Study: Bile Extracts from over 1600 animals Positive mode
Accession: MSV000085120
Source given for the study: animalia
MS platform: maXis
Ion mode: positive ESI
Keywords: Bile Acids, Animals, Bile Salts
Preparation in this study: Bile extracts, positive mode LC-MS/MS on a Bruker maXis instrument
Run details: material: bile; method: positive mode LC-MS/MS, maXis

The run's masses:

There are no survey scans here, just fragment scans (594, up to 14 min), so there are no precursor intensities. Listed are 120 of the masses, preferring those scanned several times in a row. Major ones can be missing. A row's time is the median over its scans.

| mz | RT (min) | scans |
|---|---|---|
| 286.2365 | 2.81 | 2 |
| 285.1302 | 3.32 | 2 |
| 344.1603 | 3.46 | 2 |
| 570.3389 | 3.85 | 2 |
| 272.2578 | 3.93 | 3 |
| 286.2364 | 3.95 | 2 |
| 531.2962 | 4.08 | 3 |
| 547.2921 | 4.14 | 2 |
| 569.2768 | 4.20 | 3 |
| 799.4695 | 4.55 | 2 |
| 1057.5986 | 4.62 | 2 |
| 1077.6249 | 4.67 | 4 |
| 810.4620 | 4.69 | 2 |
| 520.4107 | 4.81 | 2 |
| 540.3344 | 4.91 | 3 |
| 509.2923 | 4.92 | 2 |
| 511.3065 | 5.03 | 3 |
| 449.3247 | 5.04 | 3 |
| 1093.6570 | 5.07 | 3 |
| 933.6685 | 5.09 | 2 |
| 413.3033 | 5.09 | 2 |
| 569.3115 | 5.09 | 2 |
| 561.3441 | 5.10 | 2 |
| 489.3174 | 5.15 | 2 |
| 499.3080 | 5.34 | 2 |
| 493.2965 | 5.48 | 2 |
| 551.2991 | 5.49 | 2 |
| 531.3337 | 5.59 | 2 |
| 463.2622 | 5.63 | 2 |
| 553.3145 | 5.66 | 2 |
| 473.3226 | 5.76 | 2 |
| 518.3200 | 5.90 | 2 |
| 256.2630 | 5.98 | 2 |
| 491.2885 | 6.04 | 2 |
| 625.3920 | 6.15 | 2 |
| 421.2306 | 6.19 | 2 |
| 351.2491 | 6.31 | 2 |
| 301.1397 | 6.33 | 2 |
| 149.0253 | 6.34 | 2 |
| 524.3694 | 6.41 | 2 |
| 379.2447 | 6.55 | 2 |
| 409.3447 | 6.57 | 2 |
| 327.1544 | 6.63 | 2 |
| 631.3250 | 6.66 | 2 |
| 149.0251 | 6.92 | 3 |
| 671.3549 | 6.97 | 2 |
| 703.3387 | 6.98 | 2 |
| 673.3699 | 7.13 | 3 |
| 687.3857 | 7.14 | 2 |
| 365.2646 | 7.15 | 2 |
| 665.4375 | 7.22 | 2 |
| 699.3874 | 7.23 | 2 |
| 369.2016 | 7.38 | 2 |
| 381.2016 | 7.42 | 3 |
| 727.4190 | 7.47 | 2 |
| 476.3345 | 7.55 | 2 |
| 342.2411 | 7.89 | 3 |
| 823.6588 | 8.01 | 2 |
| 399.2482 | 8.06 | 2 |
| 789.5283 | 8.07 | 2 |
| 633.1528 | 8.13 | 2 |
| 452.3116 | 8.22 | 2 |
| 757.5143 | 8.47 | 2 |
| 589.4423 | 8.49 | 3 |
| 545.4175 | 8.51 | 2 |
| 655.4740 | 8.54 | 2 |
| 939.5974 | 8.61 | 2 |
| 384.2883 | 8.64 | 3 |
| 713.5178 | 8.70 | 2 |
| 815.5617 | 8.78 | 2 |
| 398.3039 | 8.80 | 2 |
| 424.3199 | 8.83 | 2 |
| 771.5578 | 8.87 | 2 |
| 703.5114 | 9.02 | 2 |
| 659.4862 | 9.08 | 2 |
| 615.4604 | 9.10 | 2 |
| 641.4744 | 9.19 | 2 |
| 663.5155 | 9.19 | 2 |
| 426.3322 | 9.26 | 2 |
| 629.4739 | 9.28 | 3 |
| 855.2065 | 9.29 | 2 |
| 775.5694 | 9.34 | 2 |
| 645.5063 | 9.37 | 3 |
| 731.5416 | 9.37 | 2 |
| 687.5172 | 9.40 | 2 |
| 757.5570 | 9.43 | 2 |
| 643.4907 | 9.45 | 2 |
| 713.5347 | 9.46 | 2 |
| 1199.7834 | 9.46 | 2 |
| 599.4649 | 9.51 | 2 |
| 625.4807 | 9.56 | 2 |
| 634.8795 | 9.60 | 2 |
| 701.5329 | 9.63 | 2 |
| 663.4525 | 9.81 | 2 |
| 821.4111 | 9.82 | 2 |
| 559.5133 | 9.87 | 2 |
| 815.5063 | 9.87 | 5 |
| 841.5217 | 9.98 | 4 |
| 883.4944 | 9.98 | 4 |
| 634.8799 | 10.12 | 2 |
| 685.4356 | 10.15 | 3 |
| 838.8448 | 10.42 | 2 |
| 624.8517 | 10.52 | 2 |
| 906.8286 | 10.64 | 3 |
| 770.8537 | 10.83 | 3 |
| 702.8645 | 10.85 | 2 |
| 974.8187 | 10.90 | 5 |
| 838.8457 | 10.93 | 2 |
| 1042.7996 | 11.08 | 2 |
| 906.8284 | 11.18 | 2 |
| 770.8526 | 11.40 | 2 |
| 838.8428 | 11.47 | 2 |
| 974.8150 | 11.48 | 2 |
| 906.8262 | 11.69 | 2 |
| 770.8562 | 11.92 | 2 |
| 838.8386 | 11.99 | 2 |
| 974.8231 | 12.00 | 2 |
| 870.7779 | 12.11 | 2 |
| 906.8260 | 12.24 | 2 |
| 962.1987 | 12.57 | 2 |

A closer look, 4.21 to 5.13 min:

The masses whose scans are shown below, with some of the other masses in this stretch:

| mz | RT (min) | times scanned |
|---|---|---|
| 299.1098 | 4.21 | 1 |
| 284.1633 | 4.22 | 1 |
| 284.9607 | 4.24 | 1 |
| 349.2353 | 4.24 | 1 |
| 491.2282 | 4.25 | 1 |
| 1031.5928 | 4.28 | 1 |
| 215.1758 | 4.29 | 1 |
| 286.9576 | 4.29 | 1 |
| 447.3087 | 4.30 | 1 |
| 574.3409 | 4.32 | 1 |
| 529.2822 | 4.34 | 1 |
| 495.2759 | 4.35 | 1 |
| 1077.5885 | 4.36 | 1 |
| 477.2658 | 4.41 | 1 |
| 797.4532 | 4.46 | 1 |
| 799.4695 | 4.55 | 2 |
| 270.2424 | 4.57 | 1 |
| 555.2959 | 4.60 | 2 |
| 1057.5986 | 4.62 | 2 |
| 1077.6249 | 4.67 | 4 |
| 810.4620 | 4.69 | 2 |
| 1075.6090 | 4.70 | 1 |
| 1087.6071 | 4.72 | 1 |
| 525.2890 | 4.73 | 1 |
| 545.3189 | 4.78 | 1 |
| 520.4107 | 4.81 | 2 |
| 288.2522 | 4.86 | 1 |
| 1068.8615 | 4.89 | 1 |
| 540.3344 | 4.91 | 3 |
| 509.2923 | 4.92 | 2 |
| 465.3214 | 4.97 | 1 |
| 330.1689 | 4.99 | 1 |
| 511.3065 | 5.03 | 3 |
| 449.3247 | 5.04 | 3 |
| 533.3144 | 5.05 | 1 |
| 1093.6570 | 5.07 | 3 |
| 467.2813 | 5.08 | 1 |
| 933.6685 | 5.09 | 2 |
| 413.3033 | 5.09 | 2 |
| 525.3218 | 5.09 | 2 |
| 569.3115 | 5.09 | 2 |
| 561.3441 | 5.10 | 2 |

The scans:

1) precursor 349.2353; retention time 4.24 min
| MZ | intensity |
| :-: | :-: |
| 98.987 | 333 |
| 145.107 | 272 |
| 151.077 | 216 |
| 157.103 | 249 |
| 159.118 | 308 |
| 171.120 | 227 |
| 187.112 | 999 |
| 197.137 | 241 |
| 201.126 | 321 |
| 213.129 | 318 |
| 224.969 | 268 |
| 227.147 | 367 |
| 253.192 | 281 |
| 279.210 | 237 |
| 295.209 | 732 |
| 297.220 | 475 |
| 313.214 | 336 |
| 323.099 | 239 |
Tentative composition C21H33O4+. Much of the strong signal is not assigned to this ion.

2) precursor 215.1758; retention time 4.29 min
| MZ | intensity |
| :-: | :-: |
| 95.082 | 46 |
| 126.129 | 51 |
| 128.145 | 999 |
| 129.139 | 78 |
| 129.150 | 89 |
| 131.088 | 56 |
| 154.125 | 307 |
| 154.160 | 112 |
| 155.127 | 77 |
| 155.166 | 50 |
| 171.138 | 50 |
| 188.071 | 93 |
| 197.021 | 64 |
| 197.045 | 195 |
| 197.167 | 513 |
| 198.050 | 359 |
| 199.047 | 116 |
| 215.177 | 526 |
The ion is C11H23N2O2+. This scan alone may not settle the call. Much of the strong signal is not assigned to this ion.

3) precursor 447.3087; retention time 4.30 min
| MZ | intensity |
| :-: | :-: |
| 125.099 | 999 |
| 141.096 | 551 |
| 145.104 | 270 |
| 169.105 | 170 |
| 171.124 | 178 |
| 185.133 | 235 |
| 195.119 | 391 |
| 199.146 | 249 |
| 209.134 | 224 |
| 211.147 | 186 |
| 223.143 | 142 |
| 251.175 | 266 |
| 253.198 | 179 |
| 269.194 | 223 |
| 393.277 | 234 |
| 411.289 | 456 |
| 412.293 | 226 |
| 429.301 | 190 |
Tentative composition C27H43O5+. Much of the strong signal is not assigned to this ion.

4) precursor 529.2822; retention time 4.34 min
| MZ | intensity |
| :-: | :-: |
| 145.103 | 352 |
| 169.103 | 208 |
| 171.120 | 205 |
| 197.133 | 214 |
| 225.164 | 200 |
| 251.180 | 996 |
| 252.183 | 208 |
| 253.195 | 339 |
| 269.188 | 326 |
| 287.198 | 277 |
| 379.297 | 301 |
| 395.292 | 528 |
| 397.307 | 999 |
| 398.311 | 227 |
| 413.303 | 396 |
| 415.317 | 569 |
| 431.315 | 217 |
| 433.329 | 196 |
The ion is C27H45O8S+. Likely class: Steroids and steroid derivatives. This scan alone may not settle the call.
Assigned peaks:
  433.329 C27H45O4+
  431.315 C27H43O4+
  413.303 C24H45O3S+
  287.198 C19H27O2+
  269.188 C19H25O+
  197.133 C15H17+
  171.120 C10H19S+
  169.103 C10H17S+

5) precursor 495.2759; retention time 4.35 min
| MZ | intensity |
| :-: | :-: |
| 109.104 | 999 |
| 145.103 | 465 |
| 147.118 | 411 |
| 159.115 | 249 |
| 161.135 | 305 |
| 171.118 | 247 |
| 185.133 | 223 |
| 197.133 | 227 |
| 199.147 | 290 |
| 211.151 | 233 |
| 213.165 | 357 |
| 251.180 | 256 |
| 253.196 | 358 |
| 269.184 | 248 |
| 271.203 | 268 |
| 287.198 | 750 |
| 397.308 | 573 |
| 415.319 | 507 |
Tentative composition C27H43O6S+. Likely class: Steroids and steroid derivatives. This scan alone may not settle the call.
Assigned peaks:
  415.319 C27H43O3+
  397.308 C27H41O2+
  287.198 C19H27O2+
  271.203 C19H27O+
  211.151 C13H23S+
  199.147 C15H19+
  197.133 C15H17+
  171.118 C13H15+
  161.135 C9H21S+
  159.115 C12H15+

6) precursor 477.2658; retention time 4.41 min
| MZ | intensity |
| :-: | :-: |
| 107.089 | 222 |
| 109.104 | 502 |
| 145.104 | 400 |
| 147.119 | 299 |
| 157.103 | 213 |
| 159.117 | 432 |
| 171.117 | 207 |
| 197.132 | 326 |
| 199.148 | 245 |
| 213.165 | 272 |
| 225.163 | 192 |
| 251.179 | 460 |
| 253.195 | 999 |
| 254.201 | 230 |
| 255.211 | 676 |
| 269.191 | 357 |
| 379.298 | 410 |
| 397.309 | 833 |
Tentative composition C27H38N2NaO4+. This ion alone may not settle the call.
Assigned peaks:
  269.191 C19H25O+
  255.211 C19H27+
  213.165 C16H21+
  199.148 C15H19+
  197.132 C15H17+
  171.117 C13H15+
  159.117 C12H15+
  157.103 C12H13+

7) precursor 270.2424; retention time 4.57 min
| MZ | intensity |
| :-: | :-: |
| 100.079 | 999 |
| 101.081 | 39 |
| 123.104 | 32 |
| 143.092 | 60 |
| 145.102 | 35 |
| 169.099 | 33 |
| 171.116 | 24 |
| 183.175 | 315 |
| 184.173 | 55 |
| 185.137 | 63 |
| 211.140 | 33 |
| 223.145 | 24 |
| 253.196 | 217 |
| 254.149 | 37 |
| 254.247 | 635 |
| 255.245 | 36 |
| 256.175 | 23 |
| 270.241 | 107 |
Tentative composition C16H32NO2+. Much of the strong signal is not assigned to this ion.

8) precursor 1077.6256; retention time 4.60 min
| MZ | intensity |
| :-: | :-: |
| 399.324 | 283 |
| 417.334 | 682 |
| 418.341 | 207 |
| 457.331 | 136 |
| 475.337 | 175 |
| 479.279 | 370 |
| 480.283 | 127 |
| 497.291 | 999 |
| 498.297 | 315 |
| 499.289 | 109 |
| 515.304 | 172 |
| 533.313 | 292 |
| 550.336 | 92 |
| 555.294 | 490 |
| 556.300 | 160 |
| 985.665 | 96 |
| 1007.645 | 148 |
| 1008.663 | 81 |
Tentative composition C54H97N2O15S2+. This ion alone may not settle the call.
Assigned peaks:
  1007.645 C51H95N2O15S+

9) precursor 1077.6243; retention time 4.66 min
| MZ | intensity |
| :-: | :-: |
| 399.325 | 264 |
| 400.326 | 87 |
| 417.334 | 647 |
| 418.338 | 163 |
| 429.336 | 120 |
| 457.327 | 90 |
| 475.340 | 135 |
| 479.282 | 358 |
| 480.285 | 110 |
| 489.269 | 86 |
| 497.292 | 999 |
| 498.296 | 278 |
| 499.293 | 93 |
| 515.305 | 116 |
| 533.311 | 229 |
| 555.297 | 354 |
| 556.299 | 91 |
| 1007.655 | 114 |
Tentative composition C54H97N2O15S2+. This ion alone may not settle the call.

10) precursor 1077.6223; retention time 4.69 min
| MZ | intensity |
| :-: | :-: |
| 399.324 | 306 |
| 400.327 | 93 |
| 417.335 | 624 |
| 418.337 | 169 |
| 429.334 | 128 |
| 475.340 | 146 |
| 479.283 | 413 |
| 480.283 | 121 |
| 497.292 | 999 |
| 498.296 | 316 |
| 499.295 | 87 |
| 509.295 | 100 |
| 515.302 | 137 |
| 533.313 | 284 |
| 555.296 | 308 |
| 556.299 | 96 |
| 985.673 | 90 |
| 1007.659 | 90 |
Tentative composition C54H97N2O15S2+. This ion alone may not settle the call.

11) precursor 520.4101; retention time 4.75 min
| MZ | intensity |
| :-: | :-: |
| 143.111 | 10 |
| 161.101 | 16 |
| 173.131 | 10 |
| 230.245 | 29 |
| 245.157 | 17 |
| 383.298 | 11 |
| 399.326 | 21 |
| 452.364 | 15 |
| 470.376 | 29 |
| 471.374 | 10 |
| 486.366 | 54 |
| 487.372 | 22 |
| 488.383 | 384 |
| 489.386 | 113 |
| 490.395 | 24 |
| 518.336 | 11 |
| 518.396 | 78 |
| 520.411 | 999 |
Mass differences fit CH4O to 488.383. Formula candidates: C30H54N3O4+, score 0.18.

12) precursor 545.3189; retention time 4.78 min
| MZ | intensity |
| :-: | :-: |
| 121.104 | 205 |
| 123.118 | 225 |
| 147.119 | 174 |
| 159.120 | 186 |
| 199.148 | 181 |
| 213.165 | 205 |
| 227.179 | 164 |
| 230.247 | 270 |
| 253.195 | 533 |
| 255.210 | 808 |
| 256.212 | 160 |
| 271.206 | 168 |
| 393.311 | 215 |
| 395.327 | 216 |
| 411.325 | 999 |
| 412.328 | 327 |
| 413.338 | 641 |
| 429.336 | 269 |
Likely formula C28H48O8S ([M+H]+, ion C28H49O8S+). Likely class: Steroids and steroid derivatives.
Assigned peaks:
  429.336 C25H49O3S+
  411.325 C25H47O2S+
  255.210 C19H27+
  227.179 C17H23+
  199.148 C15H19+
  159.120 C9H19S+
  147.119 C8H19S+
  123.118 C9H15+

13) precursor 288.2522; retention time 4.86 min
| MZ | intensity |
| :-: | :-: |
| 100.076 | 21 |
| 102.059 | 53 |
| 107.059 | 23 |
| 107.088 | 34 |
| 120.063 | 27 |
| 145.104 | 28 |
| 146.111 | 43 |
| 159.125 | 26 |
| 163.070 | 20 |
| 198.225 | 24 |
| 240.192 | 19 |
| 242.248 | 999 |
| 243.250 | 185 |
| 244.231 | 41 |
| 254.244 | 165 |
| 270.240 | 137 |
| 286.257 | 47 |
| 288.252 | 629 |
Likely formula C16H33NO3 ([M+H]+, ion C16H34NO3+). Likely class: Carboxylic acids and derivatives.
Assigned peaks:
  288.252 precursor
  270.240 C16H32NO2+
  242.248 C15H32NO+

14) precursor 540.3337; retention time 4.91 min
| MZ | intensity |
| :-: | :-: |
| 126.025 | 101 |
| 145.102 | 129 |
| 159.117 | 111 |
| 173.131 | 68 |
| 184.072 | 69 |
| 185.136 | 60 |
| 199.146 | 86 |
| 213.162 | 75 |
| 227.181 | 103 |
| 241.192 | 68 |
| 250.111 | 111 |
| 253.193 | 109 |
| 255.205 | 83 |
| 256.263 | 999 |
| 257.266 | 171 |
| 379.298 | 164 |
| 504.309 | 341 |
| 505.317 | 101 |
The ion is C29H50NO6S+. Likely class: Steroids and steroid derivatives.
Assigned peaks:
  504.309 C29H46NO4S+
  256.263 C16H34NO+
  253.193 C19H25+
  250.111 C10H20NO4S+
  241.192 C18H25+
  213.162 C16H21+
  199.146 C15H19+
  185.136 C11H21S+
  173.131 C13H17+
  159.117 C12H15+
  145.102 C11H13+

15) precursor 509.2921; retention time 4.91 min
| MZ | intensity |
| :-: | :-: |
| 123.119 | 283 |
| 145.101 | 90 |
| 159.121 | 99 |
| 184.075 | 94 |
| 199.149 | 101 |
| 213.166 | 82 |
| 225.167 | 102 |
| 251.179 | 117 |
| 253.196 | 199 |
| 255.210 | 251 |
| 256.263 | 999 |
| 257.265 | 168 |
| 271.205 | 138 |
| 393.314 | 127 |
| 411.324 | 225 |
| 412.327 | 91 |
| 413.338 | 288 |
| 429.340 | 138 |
Tentative composition C28H45O6S+. Likely class: Steroids and steroid derivatives. This scan alone may not settle the call.
Assigned peaks:
  429.340 C28H45O3+
  413.338 C28H45O2+
  411.324 C28H43O2+
  393.314 C25H45OS+
  271.205 C19H27O+
  255.210 C19H27+
  251.179 C19H23+
  225.167 C14H25S+
  159.121 C9H19S+
  145.101 C11H13+

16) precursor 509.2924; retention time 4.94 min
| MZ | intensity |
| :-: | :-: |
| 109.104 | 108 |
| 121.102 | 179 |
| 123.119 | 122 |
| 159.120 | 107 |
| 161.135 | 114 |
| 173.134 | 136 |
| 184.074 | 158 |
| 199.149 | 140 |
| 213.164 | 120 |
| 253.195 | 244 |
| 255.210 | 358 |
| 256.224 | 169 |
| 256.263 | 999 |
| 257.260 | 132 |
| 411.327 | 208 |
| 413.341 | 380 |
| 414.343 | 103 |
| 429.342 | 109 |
Tentative composition C28H45O6S+. This scan alone may not settle the call.
Assigned peaks:
  413.341 C28H45O2+
  411.327 C28H43O2+
  255.210 C19H27+
  253.195 C19H25+
  213.164 C16H21+
  161.135 C9H21S+
  159.120 C9H19S+
  121.102 C9H13+

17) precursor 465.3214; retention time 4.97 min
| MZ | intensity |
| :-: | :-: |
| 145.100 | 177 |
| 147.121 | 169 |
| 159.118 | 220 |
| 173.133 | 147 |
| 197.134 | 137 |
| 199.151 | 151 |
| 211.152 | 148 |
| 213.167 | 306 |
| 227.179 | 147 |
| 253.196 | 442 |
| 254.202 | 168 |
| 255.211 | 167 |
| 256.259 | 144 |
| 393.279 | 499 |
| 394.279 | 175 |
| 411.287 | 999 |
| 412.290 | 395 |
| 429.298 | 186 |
Likely formula C27H44O6 ([M+H]+, ion C27H45O6+). Likely class: Steroids and steroid derivatives.
Chance of each structure:
  CC(CC=CC(CO)C(=O)O)C1CCC2C3C(O)CC4CC(O)CCC4(C)C3CC(O)C12C as [M+H]+ (26%)
  CC(CC(O)CC(CO)C(=O)O)C1CCC2C3C(O)CC4CC(O)CCC4(C)C3CC(O)C12C as [M+H-H2O]+ (in silico) (3%)
  none of these (71%)
Assigned peaks:
  429.298 C27H41O4+
  411.287 C27H39O3+
  393.279 C27H37O2+
  255.211 C19H27+
  253.196 C19H25+
  227.179 C17H23+
  197.134 C15H17+
  173.133 C13H17+
  159.118 C12H15+
  145.100 C11H13+

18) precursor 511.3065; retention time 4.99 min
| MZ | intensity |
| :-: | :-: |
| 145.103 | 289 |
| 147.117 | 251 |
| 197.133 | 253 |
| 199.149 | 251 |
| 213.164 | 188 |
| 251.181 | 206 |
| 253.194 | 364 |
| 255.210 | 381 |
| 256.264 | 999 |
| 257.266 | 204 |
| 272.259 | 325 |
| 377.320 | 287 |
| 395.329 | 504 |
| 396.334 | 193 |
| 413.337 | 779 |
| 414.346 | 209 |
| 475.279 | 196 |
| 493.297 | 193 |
Likely formula C28H50O8S ([M+H-2H2O]+, ion C28H47O6S+). Likely class: Steroids and steroid derivatives.
Assigned peaks:
  493.297 C28H45O5S+
  413.337 C28H45O2+
  395.329 C25H47OS+
  377.320 C25H45S+
  255.210 C19H27+
  253.194 C19H25+
  213.164 C16H21+
  147.117 C11H15+
  145.103 C8H17S+

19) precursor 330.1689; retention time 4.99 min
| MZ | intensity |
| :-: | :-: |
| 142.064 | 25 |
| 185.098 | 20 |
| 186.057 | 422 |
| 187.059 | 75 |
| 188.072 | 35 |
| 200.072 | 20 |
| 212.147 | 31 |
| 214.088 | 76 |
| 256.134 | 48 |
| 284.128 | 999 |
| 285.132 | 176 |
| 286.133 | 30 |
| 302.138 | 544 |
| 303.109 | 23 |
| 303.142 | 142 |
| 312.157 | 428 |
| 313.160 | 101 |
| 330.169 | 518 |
Likely formula C19H23NO4 ([M+H]+, ion C19H24NO4+).
Chance of each structure for C19H23NO4 [M+H]+:
  CCOC(=O)C1=C(C)NC(C)=C(C(=O)OCC)C1c1ccccc1 (15%)
  none of these (85%)
Assigned peaks:
  330.169 precursor
  312.157 C19H22NO3+
  302.138 C17H20NO4+
  284.128 C17H18NO3+
  256.134 C16H18NO2+
  214.088 C13H12NO2+

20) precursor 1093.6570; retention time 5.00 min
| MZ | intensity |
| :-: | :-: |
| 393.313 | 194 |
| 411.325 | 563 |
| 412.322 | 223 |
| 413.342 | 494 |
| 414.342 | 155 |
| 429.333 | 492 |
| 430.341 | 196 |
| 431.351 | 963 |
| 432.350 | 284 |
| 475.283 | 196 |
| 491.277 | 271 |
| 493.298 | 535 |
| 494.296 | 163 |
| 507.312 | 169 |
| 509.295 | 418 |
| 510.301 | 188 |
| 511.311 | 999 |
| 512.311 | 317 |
Likely formula C28H50O8S ([2M+H]+, ion C56H101O16S2+). This ion alone may not settle the call.
Assigned peaks:
  429.333 C28H45O3+
  393.313 C28H41O+

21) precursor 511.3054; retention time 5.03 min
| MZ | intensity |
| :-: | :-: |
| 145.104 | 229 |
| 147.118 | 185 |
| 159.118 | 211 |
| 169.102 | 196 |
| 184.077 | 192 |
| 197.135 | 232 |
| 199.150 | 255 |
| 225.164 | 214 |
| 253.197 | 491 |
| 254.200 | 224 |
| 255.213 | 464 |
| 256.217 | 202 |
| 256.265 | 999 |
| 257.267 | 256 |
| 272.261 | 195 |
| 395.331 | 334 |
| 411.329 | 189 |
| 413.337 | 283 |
Tentative composition C28H47O6S+. This scan alone may not settle the call.
Assigned peaks:
  413.337 C28H45O2+
  395.331 C25H47OS+
  199.150 C12H23S+
  197.135 C12H21S+
  169.102 C13H13+
  159.118 C12H15+
  147.118 C11H15+
  145.104 C8H17S+

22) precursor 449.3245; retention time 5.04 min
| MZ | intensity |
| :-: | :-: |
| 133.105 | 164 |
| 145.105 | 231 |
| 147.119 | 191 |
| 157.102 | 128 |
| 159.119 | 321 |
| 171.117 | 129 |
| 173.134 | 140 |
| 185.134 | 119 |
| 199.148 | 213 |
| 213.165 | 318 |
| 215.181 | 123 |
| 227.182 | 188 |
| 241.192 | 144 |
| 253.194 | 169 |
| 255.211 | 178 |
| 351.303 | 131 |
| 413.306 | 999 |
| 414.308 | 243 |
Likely CC(CCCC(CO)C(=O)O)C1CCC2C3C(O)CC4CC(O)CCC4(C)C3CC(O)C12C or a close isomer (C27H46O6, [M+H-H2O]+). Likely class: Steroids and steroid derivatives.
Assigned peaks:
  413.306 C27H41O3+
  351.303 C26H39+
  255.211 C19H27+
  241.192 C18H25+
  215.181 C16H23+
  213.165 C16H21+
  199.148 C15H19+
  185.134 C14H17+
  173.134 C13H17+
  171.117 C13H15+
  157.102 C12H13+

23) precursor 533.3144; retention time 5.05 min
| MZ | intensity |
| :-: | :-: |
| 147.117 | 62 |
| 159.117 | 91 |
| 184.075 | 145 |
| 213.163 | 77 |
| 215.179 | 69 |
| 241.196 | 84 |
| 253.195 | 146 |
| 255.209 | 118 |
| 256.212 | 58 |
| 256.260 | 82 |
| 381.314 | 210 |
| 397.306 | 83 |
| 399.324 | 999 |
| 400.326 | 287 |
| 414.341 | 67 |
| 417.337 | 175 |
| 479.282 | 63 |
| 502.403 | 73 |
Likely formula C27H48O8S ([M+H]+, ion C27H49O8S+). Likely class: Steroids and steroid derivatives.
Chance of each structure for C27H48O8S [M+H]+:
  5b-Cyprinol sulfate, CC(CCCC(CO)COS(=O)(=O)O)C1CCC2C3C(O)CC4CC(O)CCC4(C)C3CC(O)C12C (25%)
  CC(CCCC(CO)CO)C1CCC2C3C(O)CC4CC(OS(=O)(=O)O)CCC4(C)C3CC(O)C12C (9%)
  CC(CO)C(CCC(C)C1CCC2C3C(O)CC4CC(O)CCC4(C)C3CC(O)C12C)OS(=O)(=O)O (in silico) (3%)
  none of these (63%)
Assigned peaks:
  479.282 C27H43O5S+
  417.337 C24H49O3S+
  399.324 C24H47O2S+
  381.314 C24H45OS+
  255.209 C19H27+
  253.195 C19H25+
  215.179 C16H23+
  213.163 C16H21+
  159.117 C12H15+
  147.117 C11H15+

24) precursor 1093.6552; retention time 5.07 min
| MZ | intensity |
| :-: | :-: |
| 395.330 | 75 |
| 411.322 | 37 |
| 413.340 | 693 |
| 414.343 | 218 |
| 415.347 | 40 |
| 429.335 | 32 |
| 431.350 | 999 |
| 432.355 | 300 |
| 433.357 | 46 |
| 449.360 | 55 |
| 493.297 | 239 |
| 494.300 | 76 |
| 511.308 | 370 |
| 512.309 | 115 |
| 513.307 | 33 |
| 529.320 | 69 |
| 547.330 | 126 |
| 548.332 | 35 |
Likely formula C28H50O8S ([2M+H]+, ion C56H101O16S2+). This ion alone may not settle the call.

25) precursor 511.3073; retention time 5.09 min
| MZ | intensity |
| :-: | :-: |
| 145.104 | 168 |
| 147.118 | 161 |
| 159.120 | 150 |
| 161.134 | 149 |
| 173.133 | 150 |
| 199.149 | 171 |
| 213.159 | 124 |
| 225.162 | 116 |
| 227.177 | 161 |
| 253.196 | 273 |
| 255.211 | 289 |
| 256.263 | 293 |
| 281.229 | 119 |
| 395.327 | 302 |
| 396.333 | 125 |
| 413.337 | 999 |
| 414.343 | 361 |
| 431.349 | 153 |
Likely formula C28H50O8S ([M+H-2H2O]+, ion C28H47O6S+). Likely class: Steroids and steroid derivatives.
Assigned peaks:
  431.349 C28H47O3+
  413.337 C28H45O2+
  281.229 C18H33S+
  255.211 C19H27+
  227.177 C17H23+
  225.162 C17H21+
  173.133 C13H17+
  161.134 C12H17+
  159.120 C9H19S+
  147.118 C11H15+
  145.104 C8H17S+

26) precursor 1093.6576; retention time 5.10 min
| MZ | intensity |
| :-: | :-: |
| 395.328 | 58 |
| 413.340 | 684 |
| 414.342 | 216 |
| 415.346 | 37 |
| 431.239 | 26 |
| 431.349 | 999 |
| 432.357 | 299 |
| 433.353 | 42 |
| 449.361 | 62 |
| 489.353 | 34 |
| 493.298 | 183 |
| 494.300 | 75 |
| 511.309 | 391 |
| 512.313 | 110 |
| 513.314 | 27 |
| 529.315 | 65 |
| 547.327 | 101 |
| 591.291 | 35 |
Tentative composition C56H101O16S2+. This ion alone may not settle the call.
Assigned peaks:
  431.349 C28H47O3+
  395.328 C28H43O+

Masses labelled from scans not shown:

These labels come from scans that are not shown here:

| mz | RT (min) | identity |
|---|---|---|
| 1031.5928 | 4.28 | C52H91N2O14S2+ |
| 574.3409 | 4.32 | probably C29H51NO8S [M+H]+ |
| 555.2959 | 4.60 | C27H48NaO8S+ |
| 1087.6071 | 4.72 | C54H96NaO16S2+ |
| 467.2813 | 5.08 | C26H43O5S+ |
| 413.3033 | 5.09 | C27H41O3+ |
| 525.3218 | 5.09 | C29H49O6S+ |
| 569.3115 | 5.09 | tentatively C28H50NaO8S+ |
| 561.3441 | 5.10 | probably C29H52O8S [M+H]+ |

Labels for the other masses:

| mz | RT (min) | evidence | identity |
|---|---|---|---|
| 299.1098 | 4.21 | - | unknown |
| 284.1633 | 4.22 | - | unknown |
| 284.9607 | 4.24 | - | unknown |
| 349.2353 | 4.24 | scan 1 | tentatively C21H33O4+ (the spectrum may be mixed) |
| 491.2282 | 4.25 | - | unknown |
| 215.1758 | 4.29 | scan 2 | probably C11H23N2O2+ (the spectrum may be mixed) |
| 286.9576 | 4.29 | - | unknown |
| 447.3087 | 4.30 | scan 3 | tentatively C27H43O5+ (the spectrum may be mixed) |
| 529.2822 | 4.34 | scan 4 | probably C27H45O8S+ |
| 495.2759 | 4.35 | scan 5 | tentatively C27H43O6S+ |
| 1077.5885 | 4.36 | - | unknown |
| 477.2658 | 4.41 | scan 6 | tentatively C27H38N2NaO4+ |
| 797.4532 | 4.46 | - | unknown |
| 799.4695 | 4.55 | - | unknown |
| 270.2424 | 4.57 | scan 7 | tentatively C16H32NO2+ (the spectrum may be mixed) |
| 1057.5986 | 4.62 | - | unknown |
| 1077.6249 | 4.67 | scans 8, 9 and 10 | tentatively C54H97N2O15S2+ |
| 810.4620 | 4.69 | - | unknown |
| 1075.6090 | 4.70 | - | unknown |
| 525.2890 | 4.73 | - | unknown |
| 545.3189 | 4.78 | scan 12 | probably C28H48O8S [M+H]+ |
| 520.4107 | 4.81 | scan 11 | unknown |
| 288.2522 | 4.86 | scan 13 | probably C16H33NO3 [M+H]+ |
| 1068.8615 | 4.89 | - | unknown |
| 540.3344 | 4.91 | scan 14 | C29H50NO6S+ |
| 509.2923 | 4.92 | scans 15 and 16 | tentatively C28H45O6S+ |
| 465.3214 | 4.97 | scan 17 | probably C27H44O6 [M+H]+ |
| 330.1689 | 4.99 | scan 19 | probably C19H23NO4 [M+H]+ |
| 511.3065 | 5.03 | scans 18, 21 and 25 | probably C28H50O8S [M+H-2H2O]+ |
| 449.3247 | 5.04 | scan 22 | likely CC(CCCC(CO)C(=O)O)C1CCC2C3C(O)CC4CC(O)CCC4(C)C3CC(O)C12C or an isomer, C27H46O6 [M+H-H2O]+ |
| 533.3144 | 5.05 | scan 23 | probably C27H48O8S [M+H]+ |
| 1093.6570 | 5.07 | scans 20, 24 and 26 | probably C28H50O8S [2M+H]+ |
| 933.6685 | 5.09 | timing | probably [2M+H]+ of the molecule that gives 449.3247 (C27H46O6) |

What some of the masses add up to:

- At 5.04 min, 2 masses probably come from one molecule, likely CC(CCCC(CO)C(=O)O)C1CCC2C3C(O)CC4CC(O)CCC4(C)C3CC(O)C12C or an isomer (C27H46O6): 449.3247 [M+H-H2O]+ and 933.6685 [2M+H]+.